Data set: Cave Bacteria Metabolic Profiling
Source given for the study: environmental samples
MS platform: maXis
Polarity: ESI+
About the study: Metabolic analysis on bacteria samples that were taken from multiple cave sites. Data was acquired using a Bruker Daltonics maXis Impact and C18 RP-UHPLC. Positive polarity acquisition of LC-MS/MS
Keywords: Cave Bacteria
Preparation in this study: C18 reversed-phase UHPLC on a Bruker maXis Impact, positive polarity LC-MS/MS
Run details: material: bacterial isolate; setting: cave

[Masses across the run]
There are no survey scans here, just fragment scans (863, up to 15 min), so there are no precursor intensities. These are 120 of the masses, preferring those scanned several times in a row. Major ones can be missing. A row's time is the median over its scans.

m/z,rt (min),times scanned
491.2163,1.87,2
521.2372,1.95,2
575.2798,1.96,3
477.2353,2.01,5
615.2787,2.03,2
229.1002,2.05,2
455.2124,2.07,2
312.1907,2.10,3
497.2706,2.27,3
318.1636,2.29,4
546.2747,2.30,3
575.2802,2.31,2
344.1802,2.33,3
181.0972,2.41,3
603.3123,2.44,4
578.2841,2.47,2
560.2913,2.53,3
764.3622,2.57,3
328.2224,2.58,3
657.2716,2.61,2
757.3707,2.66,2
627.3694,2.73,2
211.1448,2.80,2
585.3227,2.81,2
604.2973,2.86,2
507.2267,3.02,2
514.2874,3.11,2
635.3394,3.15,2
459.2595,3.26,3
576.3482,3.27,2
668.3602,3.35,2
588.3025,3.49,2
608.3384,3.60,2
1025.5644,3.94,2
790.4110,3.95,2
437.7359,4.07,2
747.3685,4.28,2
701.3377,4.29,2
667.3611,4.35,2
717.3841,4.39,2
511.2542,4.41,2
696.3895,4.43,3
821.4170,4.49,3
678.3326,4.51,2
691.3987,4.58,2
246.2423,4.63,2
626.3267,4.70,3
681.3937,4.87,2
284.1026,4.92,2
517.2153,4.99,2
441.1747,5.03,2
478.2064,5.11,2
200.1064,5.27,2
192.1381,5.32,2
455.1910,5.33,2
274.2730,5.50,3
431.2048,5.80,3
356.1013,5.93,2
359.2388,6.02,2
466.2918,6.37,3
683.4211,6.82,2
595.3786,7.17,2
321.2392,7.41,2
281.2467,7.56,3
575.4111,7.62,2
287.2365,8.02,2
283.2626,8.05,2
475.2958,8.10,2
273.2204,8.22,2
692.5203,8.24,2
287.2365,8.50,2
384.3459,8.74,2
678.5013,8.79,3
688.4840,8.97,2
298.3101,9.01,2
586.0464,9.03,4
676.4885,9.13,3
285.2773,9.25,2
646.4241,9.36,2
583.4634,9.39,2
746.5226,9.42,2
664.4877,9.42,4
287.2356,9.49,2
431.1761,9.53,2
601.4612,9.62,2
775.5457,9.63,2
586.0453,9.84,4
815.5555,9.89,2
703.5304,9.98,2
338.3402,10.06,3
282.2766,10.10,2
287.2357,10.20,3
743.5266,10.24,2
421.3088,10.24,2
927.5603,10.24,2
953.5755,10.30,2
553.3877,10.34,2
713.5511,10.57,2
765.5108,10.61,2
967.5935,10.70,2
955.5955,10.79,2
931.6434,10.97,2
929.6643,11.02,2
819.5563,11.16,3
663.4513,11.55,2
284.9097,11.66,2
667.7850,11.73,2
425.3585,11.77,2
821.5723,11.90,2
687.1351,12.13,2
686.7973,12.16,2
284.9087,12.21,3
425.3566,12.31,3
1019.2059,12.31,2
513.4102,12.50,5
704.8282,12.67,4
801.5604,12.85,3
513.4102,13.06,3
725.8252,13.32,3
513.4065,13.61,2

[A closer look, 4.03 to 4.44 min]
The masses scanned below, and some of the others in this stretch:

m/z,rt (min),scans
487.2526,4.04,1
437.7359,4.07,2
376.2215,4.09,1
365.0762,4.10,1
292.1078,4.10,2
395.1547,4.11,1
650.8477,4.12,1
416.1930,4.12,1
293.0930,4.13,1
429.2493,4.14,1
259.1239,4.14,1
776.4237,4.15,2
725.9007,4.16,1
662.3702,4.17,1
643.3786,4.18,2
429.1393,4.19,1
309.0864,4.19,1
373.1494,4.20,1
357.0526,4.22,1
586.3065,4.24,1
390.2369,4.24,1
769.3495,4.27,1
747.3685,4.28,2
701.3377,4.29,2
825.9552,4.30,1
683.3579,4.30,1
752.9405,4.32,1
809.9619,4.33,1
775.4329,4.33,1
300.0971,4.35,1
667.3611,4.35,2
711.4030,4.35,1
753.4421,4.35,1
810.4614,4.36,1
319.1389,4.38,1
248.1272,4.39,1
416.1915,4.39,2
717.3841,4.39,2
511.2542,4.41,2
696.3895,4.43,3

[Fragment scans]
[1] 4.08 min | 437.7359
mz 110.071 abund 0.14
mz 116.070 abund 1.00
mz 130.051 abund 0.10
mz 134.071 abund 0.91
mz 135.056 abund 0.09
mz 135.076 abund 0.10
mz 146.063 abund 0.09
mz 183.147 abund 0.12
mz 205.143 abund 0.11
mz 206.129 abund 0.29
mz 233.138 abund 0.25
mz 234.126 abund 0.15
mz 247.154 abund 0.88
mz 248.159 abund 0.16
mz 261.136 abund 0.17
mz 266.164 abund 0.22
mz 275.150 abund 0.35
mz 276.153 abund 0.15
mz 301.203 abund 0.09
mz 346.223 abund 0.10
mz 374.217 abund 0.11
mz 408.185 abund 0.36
Low-mass fragments fit 116.070 C5H10NO2+. Formula: undetermined. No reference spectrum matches.

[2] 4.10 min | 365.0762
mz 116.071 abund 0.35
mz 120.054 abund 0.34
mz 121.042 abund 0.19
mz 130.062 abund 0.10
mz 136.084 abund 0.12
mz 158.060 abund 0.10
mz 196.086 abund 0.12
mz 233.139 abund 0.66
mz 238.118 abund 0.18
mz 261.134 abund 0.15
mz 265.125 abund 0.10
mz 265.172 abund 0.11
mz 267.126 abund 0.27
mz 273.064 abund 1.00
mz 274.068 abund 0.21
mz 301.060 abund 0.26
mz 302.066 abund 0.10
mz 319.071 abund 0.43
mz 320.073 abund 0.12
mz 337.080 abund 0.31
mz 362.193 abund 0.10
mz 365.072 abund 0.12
Neutral losses: CO to 337.080, CH2O2 to 319.071, CH2O2 + H2O to 301.060. Low-mass fragments fit 116.071 C5H10NO2+. Formula: undetermined. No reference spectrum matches.

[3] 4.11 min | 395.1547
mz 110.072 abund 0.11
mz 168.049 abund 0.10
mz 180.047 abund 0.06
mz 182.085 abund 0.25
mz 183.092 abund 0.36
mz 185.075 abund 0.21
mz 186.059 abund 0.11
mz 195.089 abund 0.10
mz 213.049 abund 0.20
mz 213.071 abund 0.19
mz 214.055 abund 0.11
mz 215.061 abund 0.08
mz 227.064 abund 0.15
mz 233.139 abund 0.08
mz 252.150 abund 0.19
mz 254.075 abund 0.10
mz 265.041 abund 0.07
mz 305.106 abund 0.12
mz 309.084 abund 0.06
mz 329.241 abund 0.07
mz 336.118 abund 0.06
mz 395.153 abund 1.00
Ranked ion formulas (unconfirmed): C21H23N4O2S+ 0.08. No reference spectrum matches.

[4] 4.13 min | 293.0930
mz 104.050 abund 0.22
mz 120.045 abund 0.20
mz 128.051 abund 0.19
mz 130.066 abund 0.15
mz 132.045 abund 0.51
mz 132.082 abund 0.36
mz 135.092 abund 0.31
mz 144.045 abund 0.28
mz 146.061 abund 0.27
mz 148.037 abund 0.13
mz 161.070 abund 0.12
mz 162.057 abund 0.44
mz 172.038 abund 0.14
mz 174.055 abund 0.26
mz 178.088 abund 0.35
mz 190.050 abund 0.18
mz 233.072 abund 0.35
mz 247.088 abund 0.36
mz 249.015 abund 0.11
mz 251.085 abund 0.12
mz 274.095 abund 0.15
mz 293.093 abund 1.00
Likely formula C17H12N2O3 ([M+H]+, ion C17H13N2O3+).
Structure candidates, most likely first: O=C1CC2(O)c3ccccc3N3C(=O)c4ccccc4N1C32 as [M+H]+ 0.17; 2-[(2,5-dioxo-1-phenylpyrrolidin-3-yl)amino]benzoic acid, O=C(O)c1ccccc1NC1CC(=O)N(c2ccccc2)C1=O as [M+H-H2O]+ 0.07; 3-(1,2-benzoxazol-3-yl)-1-phenylpyrrolidine-2,5-dione, O=C1CC(c2noc3ccccc23)C(=O)N1c1ccccc1 as [M+H]+ 0.04; other 0.72
Peak assignments: 293.093 C17H13N2O3+ (precursor); 247.088 C16H11N2O+; 233.072 C15H9N2O+; 190.050 C10H8NO3+; 174.055 C10H8NO2+; 172.038 C10H6NO2+; 162.057 C9H8NO2+; 161.070 C9H9N2O+; 146.061 C9H8NO+; 144.045 C9H6NO+; 132.045 C8H6NO+; 130.066 C9H8N+; 128.051 C9H6N+; 120.045 C7H6NO+; 104.050 C7H6N+

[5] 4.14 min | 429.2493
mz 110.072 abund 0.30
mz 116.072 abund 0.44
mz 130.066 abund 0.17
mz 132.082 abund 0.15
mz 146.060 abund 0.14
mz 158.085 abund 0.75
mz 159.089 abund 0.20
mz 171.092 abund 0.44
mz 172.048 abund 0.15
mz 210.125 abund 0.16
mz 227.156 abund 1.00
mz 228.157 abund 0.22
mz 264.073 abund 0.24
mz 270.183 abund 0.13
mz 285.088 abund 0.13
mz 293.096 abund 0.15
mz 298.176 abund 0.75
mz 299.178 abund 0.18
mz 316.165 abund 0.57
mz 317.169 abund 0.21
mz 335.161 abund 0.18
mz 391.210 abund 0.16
Likely formula C23H32N4O4 ([M+H]+, ion C23H33N4O4+). A better scan would help confirm this.
Peak assignments: 316.165 C17H22N3O3+; 298.176 C14H24N3O4+; 285.088 C15H13N2O4+; 227.156 C15H19N2+; 171.092 C11H11N2+; 146.060 C9H8NO+; 132.082 C9H10N+; 130.066 C9H8N+; 116.072 C5H10NO2+; 110.072 C5H8N3+

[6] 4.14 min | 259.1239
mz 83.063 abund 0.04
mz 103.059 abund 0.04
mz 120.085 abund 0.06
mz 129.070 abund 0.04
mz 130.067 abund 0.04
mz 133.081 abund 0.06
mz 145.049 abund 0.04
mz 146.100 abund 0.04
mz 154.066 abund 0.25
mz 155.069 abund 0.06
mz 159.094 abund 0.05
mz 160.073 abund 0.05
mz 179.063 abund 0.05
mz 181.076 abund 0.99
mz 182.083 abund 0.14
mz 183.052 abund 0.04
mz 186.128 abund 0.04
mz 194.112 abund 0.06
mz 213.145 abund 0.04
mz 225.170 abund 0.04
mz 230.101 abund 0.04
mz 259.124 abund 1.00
Likely formula C18H14N2 ([M+H]+, ion C18H15N2+). A better scan would help confirm this.
Structure candidates for C18H14N2 [M+H]+, most likely first: 1-benzyl-9H-pyrido[3,4-b]indole, c1ccc(Cc2nccc3c2[nH]c2ccccc23)cc1 0.15; Marinoquinoline C, c1ccc(Cc2nc3ccccc3c3cc[nH]c23)cc1 0.06; other 0.79
Peak assignments: 259.124 C18H15N2+ (precursor); 181.076 C12H9N2+; 179.063 C12H7N2+; 159.094 C10H11N2+; 154.066 C11H8N+; 130.067 C9H8N+; 129.070 C10H9+

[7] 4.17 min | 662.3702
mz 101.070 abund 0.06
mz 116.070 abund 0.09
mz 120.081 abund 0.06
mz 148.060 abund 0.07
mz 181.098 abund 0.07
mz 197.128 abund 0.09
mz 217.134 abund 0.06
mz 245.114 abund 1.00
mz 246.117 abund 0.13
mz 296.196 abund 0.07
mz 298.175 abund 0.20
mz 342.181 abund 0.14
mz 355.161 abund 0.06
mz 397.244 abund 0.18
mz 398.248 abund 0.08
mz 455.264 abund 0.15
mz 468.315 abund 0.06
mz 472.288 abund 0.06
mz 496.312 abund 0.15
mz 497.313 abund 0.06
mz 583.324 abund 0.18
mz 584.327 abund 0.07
Low-mass fragments fit 116.070 C5H10NO2+, 101.070 C4H9N2O+. Formula: undetermined. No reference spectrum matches.

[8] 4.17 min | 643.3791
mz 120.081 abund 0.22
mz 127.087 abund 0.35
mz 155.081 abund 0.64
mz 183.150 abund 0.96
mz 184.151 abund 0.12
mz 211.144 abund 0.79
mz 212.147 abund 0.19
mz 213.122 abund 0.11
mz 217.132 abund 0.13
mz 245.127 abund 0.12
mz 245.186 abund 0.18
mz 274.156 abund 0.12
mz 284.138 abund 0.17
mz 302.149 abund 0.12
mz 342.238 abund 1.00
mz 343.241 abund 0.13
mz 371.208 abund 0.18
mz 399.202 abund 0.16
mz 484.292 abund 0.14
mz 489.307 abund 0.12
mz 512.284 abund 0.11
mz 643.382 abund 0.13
Likely formula C33H50N6O7 ([M+H]+, ion C33H51N6O7+). Class: Polypeptides.
Structure candidates for C33H50N6O7 [M+H]+, most likely first: CCC(C)C(NC(=O)C(NC(=O)C1CCCN1C(=O)C(Cc1ccccc1)NC(=O)C1CCCN1C(=O)CN)C(C)CC)C(=O)O 0.09; CCC(C)C(NC(=O)C1CCCN1C(=O)C(Cc1ccccc1)NC(=O)C1CCCN1C(=O)CN)C(=O)NC(CC(C)C)C(=O)O 0.03; other 0.88
Peak assignments: 643.382 C33H51N6O7+ (precursor); 512.284 C27H38N5O5+; 245.186 C12H25N2O3+; 211.144 C11H19N2O2+; 183.150 C10H19N2O+; 155.081 C7H11N2O2+; 127.087 C6H11N2O+; 120.081 C8H10N+

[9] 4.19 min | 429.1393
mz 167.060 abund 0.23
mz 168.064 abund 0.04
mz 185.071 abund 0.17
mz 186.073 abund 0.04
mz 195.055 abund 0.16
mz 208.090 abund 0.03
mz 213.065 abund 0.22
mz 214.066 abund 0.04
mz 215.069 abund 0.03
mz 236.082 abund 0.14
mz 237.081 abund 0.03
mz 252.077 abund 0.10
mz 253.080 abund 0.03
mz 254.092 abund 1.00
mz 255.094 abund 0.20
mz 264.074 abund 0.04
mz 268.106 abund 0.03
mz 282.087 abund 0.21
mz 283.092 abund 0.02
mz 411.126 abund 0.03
Likely formula C20H20N4O7 ([M+H]+, ion C20H21N4O7+). Class: Carboxylic acids and derivatives.
Structure candidates for C20H20N4O7 [M+H]+, most likely first: O=C(O)CCC(NC(=O)C(CO)NC(=O)c1cc2c(cn1)[nH]c1ccccc12)C(=O)O (in silico) 0.22; other 0.78
Peak assignments: 282.087 C15H12N3O3+; 254.092 C14H12N3O2+; 252.077 C14H10N3O2+; 236.082 C14H10N3O+; 213.065 C12H9N2O2+; 195.055 C12H7N2O+; 185.071 C11H9N2O+; 167.060 C11H7N2+

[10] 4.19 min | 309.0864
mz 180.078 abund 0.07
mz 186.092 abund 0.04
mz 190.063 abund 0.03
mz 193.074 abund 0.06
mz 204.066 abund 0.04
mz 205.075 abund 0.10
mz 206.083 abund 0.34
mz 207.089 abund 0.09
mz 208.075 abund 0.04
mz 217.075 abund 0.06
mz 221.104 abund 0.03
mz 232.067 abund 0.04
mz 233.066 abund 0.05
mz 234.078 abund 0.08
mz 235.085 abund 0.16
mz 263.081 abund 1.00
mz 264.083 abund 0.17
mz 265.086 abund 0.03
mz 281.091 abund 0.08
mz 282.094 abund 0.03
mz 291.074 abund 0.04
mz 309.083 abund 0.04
[M+H]+ of C17H12N2O4, probably Flazin, O=C(O)c1cc2c([nH]c3ccccc32)c(-c2ccc(CO)o2)n1. Class: Harmala alkaloids.
Structure candidates for C17H12N2O4 [M+H]+, most likely first: Flazin, O=C(O)c1cc2c([nH]c3ccccc32)c(-c2ccc(CO)o2)n1 0.80; other 0.20
Peak assignments: 291.074 C17H11N2O3+; 281.091 C16H13N2O3+; 263.081 C16H11N2O2+; 235.085 C15H11N2O+; 217.075 C15H9N2+; 208.075 C14H10NO+; 205.075 C14H9N2+; 204.066 C11H10NO3+

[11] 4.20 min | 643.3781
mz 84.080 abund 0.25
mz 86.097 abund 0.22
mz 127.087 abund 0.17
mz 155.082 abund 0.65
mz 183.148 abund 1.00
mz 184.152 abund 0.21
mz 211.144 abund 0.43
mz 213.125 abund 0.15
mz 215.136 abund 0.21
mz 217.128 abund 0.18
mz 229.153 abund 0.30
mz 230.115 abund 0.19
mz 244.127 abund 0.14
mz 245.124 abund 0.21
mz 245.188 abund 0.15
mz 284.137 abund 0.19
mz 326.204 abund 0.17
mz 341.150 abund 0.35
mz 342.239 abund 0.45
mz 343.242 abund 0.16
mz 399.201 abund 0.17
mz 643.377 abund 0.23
Likely formula C33H50N6O7 ([M+H]+, ion C33H51N6O7+). A better scan would help confirm this.
Peak assignments: 643.377 C33H51N6O7+ (precursor); 326.204 C11H28N5O6+; 245.124 C9H17N4O4+; 230.115 C9H16N3O4+; 229.153 C11H21N2O3+; 217.128 C8H17N4O3+; 211.144 C11H19N2O2+; 183.148 C10H19N2O+; 155.082 C7H11N2O2+; 127.087 C6H11N2O+; 86.097 C5H12N+; 84.080 C5H10N+

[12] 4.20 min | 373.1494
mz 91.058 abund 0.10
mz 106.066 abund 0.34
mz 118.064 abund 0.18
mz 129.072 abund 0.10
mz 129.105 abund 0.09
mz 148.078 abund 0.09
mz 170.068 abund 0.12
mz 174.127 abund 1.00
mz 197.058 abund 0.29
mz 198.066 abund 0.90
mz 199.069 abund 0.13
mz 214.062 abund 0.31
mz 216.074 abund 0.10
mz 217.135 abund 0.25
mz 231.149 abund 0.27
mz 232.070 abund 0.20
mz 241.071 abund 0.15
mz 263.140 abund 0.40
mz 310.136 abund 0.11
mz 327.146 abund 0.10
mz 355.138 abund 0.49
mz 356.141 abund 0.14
Best ion formula, uncertain: C18H21N4O5+.
Peak assignments: 355.138 C18H19N4O4+; 327.146 C17H19N4O3+; 263.140 C14H19N2O3+; 241.071 C12H9N4O2+; 232.070 C11H10N3O3+; 231.149 C14H19N2O+; 217.135 C13H17N2O+; 214.062 C11H8N3O2+; 198.066 C11H8N3O+; 174.127 C12H16N+; 118.064 C8H8N+; 106.066 C7H8N+

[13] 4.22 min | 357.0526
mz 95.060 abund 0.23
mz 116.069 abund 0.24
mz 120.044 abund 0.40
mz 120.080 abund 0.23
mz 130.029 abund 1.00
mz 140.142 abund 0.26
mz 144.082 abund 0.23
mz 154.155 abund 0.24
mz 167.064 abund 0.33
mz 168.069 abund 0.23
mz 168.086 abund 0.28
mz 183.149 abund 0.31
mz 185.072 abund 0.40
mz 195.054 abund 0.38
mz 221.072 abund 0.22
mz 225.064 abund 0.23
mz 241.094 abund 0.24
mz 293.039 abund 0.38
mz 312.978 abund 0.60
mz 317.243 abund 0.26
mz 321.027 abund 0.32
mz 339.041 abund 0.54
Neutral losses: H2O to 339.041, CH2O2 + H2O to 293.039. Low-mass fragments fit 140.142 C9H18N+, 116.069 C5H10NO2+. Formula: undetermined. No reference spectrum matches.

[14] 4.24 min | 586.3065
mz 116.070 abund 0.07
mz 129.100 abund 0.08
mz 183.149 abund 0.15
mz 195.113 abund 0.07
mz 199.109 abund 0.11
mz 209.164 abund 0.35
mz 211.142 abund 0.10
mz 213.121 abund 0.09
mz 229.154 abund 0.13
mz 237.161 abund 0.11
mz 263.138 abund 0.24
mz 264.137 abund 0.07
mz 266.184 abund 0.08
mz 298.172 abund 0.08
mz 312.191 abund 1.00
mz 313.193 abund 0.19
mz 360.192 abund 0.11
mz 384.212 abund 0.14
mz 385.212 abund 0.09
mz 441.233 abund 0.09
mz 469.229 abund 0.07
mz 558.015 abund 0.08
Likely formula C26H43N5O10 ([M+H]+, ion C26H44N5O10+).
Peak assignments: 469.229 C21H33N4O8+; 441.233 C20H33N4O7+; 385.212 C17H29N4O6+; 298.172 C9H24N5O6+; 263.138 C14H19N2O3+; 237.161 C13H21N2O2+; 229.154 C11H21N2O3+; 213.121 C5H17N4O5+; 211.142 C6H19N4O4+; 209.164 C12H21N2O+; 199.109 C9H15N2O3+; 195.113 C10H15N2O2+; 183.149 C10H19N2O+; 116.070 C5H10NO2+

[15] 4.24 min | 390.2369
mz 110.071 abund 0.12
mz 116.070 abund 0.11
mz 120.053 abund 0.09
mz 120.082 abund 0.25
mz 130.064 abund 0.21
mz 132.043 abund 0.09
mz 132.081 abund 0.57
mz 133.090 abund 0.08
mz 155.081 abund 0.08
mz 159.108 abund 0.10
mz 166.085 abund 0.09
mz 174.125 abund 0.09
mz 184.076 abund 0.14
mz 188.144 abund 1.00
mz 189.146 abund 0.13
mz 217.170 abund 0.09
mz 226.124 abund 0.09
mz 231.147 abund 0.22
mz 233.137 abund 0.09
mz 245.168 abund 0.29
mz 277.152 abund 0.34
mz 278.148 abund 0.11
Best ion formula, uncertain: C21H32N3O4+. A better scan would help confirm this.
Peak assignments: 278.148 C14H20N3O3+; 277.152 C15H21N2O3+; 226.124 C15H16NO+; 217.170 C14H21N2+; 188.144 C13H18N+; 184.076 C12H10NO+; 166.085 C9H12NO2+; 155.081 C7H11N2O2+; 132.081 C9H10N+; 132.043 C8H6NO+; 130.064 C9H8N+; 120.082 C8H10N+; 116.070 C5H10NO2+; 110.071 C5H8N3+

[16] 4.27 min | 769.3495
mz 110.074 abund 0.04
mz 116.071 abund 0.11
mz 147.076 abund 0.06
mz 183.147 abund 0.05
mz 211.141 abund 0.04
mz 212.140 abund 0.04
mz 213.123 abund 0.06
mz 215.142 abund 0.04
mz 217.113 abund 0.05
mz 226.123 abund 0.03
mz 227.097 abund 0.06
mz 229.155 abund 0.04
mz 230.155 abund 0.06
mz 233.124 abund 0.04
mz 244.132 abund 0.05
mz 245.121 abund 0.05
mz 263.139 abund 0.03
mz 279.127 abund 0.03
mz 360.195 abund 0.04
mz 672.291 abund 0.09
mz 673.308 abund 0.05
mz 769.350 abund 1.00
Likely formula C39H50N6O9 ([M+Na]+, ion C39H50N6NaO9+). Class: Polypeptides. Another ion of the same compound would help confirm this.
Peak assignments: 769.350 C39H50N6NaO9+ (precursor); 230.155 C15H20NO+; 227.097 C5H15N4O6+; 183.147 C8H20N2NaO+; 116.071 C5H10NO2+

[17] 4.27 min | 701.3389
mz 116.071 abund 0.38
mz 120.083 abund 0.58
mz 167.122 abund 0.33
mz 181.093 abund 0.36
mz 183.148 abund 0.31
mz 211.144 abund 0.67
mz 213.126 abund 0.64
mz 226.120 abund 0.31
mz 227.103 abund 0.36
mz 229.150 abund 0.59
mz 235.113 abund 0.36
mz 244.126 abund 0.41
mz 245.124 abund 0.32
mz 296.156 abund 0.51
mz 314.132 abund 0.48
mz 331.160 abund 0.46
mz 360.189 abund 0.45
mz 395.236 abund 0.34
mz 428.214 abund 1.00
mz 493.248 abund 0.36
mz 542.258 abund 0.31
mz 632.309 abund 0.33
Ranked ion formulas (unconfirmed): C41H47F2N2O6+ 0.84. The first would be C41H46F2N2O6 as [M+H]+. Assuming C41H47F2N2O6+: peaks explained: 229.150 C12H19F2N2+, 183.148 C10H19N2O+, 167.122 C11H16F+, 120.083 C5H11FNO+, 116.071 C5H10NO2+. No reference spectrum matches.

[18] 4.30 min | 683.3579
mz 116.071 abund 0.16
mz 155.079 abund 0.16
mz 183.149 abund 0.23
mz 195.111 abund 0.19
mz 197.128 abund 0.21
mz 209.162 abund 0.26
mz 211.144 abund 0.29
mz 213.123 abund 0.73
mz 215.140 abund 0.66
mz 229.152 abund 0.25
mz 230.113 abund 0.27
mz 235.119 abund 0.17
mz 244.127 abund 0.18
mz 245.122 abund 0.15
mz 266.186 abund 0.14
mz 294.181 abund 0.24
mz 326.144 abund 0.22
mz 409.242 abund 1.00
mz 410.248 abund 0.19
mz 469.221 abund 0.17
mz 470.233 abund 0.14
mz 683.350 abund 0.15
Low-mass fragments fit 116.071 C5H10NO2+. Formula: undetermined. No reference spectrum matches.

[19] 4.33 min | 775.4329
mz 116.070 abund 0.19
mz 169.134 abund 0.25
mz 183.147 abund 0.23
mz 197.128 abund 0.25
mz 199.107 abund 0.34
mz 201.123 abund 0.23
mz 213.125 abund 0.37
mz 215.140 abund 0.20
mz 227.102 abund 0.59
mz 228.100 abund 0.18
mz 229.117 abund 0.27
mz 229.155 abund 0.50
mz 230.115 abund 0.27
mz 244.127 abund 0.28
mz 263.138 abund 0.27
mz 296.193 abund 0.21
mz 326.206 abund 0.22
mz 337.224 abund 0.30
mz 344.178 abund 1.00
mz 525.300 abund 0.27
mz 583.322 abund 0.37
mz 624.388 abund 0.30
Best ion formula, uncertain: C40H60N6NaO8+. Another ion of the same compound would help confirm this.
Peak assignments: 169.134 C9H17N2O+; 116.070 C5H10NO2+

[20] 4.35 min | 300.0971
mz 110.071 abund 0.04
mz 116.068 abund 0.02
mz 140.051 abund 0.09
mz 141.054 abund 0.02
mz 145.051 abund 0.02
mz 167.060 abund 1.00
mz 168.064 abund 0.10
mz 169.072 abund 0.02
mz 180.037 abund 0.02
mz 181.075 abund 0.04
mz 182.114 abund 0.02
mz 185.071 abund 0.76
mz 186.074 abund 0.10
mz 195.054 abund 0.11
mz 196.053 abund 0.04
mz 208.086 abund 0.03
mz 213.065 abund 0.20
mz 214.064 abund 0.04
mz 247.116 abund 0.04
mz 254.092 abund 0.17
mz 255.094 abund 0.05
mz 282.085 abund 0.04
Likely formula C15H13N3O4 ([M+H]+, ion C15H14N3O4+).
Structure candidates for C15H13N3O4 [M+H]+, most likely first: O=C(NC(CO)C(=O)O)c1cc2c(cn1)[nH]c1ccccc12 (in silico) 0.16; O=C(NC(CO)C(=O)O)c1nccc2c1[nH]c1ccccc12 (in silico) 0.04; other 0.80
Peak assignments: 254.092 C14H12N3O2+; 213.065 C12H9N2O2+; 195.054 C12H7N2O+; 185.071 C11H9N2O+; 167.060 C11H7N2+; 140.051 C10H6N+

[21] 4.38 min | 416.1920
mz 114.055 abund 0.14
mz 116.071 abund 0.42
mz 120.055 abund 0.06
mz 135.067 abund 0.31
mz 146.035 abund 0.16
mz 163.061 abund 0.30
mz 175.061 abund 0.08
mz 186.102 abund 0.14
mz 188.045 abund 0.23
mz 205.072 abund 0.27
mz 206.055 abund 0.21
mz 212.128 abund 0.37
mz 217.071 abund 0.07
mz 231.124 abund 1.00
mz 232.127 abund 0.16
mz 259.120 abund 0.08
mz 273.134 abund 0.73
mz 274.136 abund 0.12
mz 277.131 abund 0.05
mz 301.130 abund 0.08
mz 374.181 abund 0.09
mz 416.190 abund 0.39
Low-mass fragments fit 116.071 C5H10NO2+. Ranked ion formulas (unconfirmed): C19H30NO9+ 0.39. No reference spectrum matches.

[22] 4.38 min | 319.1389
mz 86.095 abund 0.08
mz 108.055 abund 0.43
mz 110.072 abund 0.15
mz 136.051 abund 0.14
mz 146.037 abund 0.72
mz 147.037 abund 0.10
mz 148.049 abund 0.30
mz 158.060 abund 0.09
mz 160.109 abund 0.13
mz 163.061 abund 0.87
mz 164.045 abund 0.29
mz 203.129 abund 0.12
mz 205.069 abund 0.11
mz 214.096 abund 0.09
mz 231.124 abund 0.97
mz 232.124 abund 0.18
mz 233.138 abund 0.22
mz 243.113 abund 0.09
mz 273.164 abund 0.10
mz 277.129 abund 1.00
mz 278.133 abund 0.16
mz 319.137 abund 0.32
Likely formula C15H18N4O4 ([M+H]+, ion C15H19N4O4+).
Peak assignments: 319.137 C15H19N4O4+ (precursor); 277.129 C13H17N4O3+; 243.113 C14H15N2O2+; 233.138 C12H17N4O+; 231.124 C12H15N4O+; 214.096 C12H12N3O+; 164.045 C7H6N3O2+; 163.061 C7H7N4O+; 160.109 C6H14N3O2+; 158.060 C10H8NO+; 148.049 C7H6N3O+; 136.051 C6H6N3O+; 110.072 C5H8N3+; 108.055 C5H6N3+; 86.095 C5H12N+

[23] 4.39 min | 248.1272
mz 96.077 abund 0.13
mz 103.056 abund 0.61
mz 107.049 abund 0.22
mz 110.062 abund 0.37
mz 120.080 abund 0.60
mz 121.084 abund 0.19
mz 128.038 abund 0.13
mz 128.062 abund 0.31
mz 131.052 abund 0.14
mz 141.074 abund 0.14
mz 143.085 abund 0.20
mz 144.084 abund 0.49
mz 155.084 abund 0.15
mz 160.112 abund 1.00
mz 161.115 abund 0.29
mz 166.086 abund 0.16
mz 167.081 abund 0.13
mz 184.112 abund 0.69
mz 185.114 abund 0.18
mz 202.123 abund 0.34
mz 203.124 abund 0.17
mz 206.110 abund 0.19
Likely formula C14H17NO3 ([M+H]+, ion C14H18NO3+).
Structure candidates for C14H17NO3 [M+H]+, most likely first: 2-(4-oxopent-2-en-2-ylamino)-3-phenylpropanoic acid, CC(=O)C=C(C)NC(Cc1ccccc1)C(=O)O 0.13; 2-(4-oxopentan-2-ylideneamino)-3-phenylpropanoic acid, CC(=O)CC(C)=NC(Cc1ccccc1)C(=O)O 0.03; other 0.84
Peak assignments: 202.123 C13H16NO+; 184.112 C13H14N+; 166.086 C9H12NO2+; 160.112 C11H14N+; 155.084 C12H11+; 143.085 C11H11+; 120.080 C8H10N+; 110.062 C6H8NO+; 107.049 C7H7O+

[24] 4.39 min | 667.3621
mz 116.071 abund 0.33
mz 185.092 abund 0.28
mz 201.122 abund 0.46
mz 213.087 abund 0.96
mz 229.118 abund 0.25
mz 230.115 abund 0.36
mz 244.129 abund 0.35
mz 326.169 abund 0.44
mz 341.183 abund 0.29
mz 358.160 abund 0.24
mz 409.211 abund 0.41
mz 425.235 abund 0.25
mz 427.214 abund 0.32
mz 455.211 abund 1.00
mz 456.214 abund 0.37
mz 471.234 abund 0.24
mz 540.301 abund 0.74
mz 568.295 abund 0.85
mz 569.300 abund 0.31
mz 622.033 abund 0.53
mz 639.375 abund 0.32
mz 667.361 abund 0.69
Likely formula C31H50N6O10 ([M+H]+, ion C31H51N6O10+). A better scan would help confirm this.
Peak assignments: 667.361 C31H51N6O10+ (precursor); 639.375 C30H51N6O9+; 568.295 C26H42N5O9+; 244.129 C10H18N3O4+; 185.092 C8H13N2O3+; 116.071 C5H10NO2+

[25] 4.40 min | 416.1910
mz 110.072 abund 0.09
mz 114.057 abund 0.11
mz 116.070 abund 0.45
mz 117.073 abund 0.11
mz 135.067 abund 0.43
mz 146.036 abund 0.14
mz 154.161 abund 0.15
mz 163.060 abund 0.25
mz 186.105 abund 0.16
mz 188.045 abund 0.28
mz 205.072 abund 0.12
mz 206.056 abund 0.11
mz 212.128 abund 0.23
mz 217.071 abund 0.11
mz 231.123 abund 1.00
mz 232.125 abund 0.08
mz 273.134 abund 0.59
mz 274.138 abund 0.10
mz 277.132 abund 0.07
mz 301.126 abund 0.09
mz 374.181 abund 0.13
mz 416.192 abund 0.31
Neutral losses: C2H2O to 374.181. Low-mass fragments fit 116.070 C5H10NO2+. Ranked ion formulas (unconfirmed): C19H30NO9+ 0.39. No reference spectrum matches.

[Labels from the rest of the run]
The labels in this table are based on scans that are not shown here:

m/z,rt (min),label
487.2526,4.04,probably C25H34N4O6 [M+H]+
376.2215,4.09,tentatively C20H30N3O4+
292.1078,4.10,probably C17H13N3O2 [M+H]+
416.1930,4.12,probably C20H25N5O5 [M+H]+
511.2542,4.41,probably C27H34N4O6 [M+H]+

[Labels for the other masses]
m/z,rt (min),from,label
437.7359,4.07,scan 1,no label
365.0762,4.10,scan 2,no label
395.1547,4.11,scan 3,no label
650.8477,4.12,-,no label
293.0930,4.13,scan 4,probably C17H12N2O3 [M+H]+
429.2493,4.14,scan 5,probably C23H32N4O4 [M+H]+
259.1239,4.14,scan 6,probably C18H14N2 [M+H]+
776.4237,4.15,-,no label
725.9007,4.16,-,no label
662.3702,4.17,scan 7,no label
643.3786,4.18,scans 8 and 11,probably C33H50N6O7 [M+H]+
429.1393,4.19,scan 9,probably C20H20N4O7 [M+H]+
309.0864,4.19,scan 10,"likely Flazin, C17H12N2O4 [M+H]+"
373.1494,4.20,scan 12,tentatively C18H21N4O5+
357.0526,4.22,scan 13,no label
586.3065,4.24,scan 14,probably C26H43N5O10 [M+H]+
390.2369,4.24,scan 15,tentatively C21H32N3O4+
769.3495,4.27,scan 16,probably C39H50N6O9 [M+Na]+
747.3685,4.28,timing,probably [M+H]+ of the molecule that gives 769.3495 (C39H50N6O9)
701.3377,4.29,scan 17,no label
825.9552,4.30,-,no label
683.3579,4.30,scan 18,no label
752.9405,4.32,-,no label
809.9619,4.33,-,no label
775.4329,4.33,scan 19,tentatively C40H60N6NaO8+
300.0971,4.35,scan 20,probably C15H13N3O4 [M+H]+
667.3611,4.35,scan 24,probably C31H50N6O10 [M+H]+
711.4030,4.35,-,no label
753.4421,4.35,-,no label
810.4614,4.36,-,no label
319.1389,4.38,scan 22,probably C15H18N4O4 [M+H]+
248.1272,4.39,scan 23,probably C14H17NO3 [M+H]+
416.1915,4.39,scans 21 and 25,no label
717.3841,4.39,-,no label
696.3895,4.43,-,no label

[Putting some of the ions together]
- At 4.27 min, 2 masses probably come from one molecule, C39H50N6O9: 769.3495 [M+Na]+ and 747.3685 [M+H]+.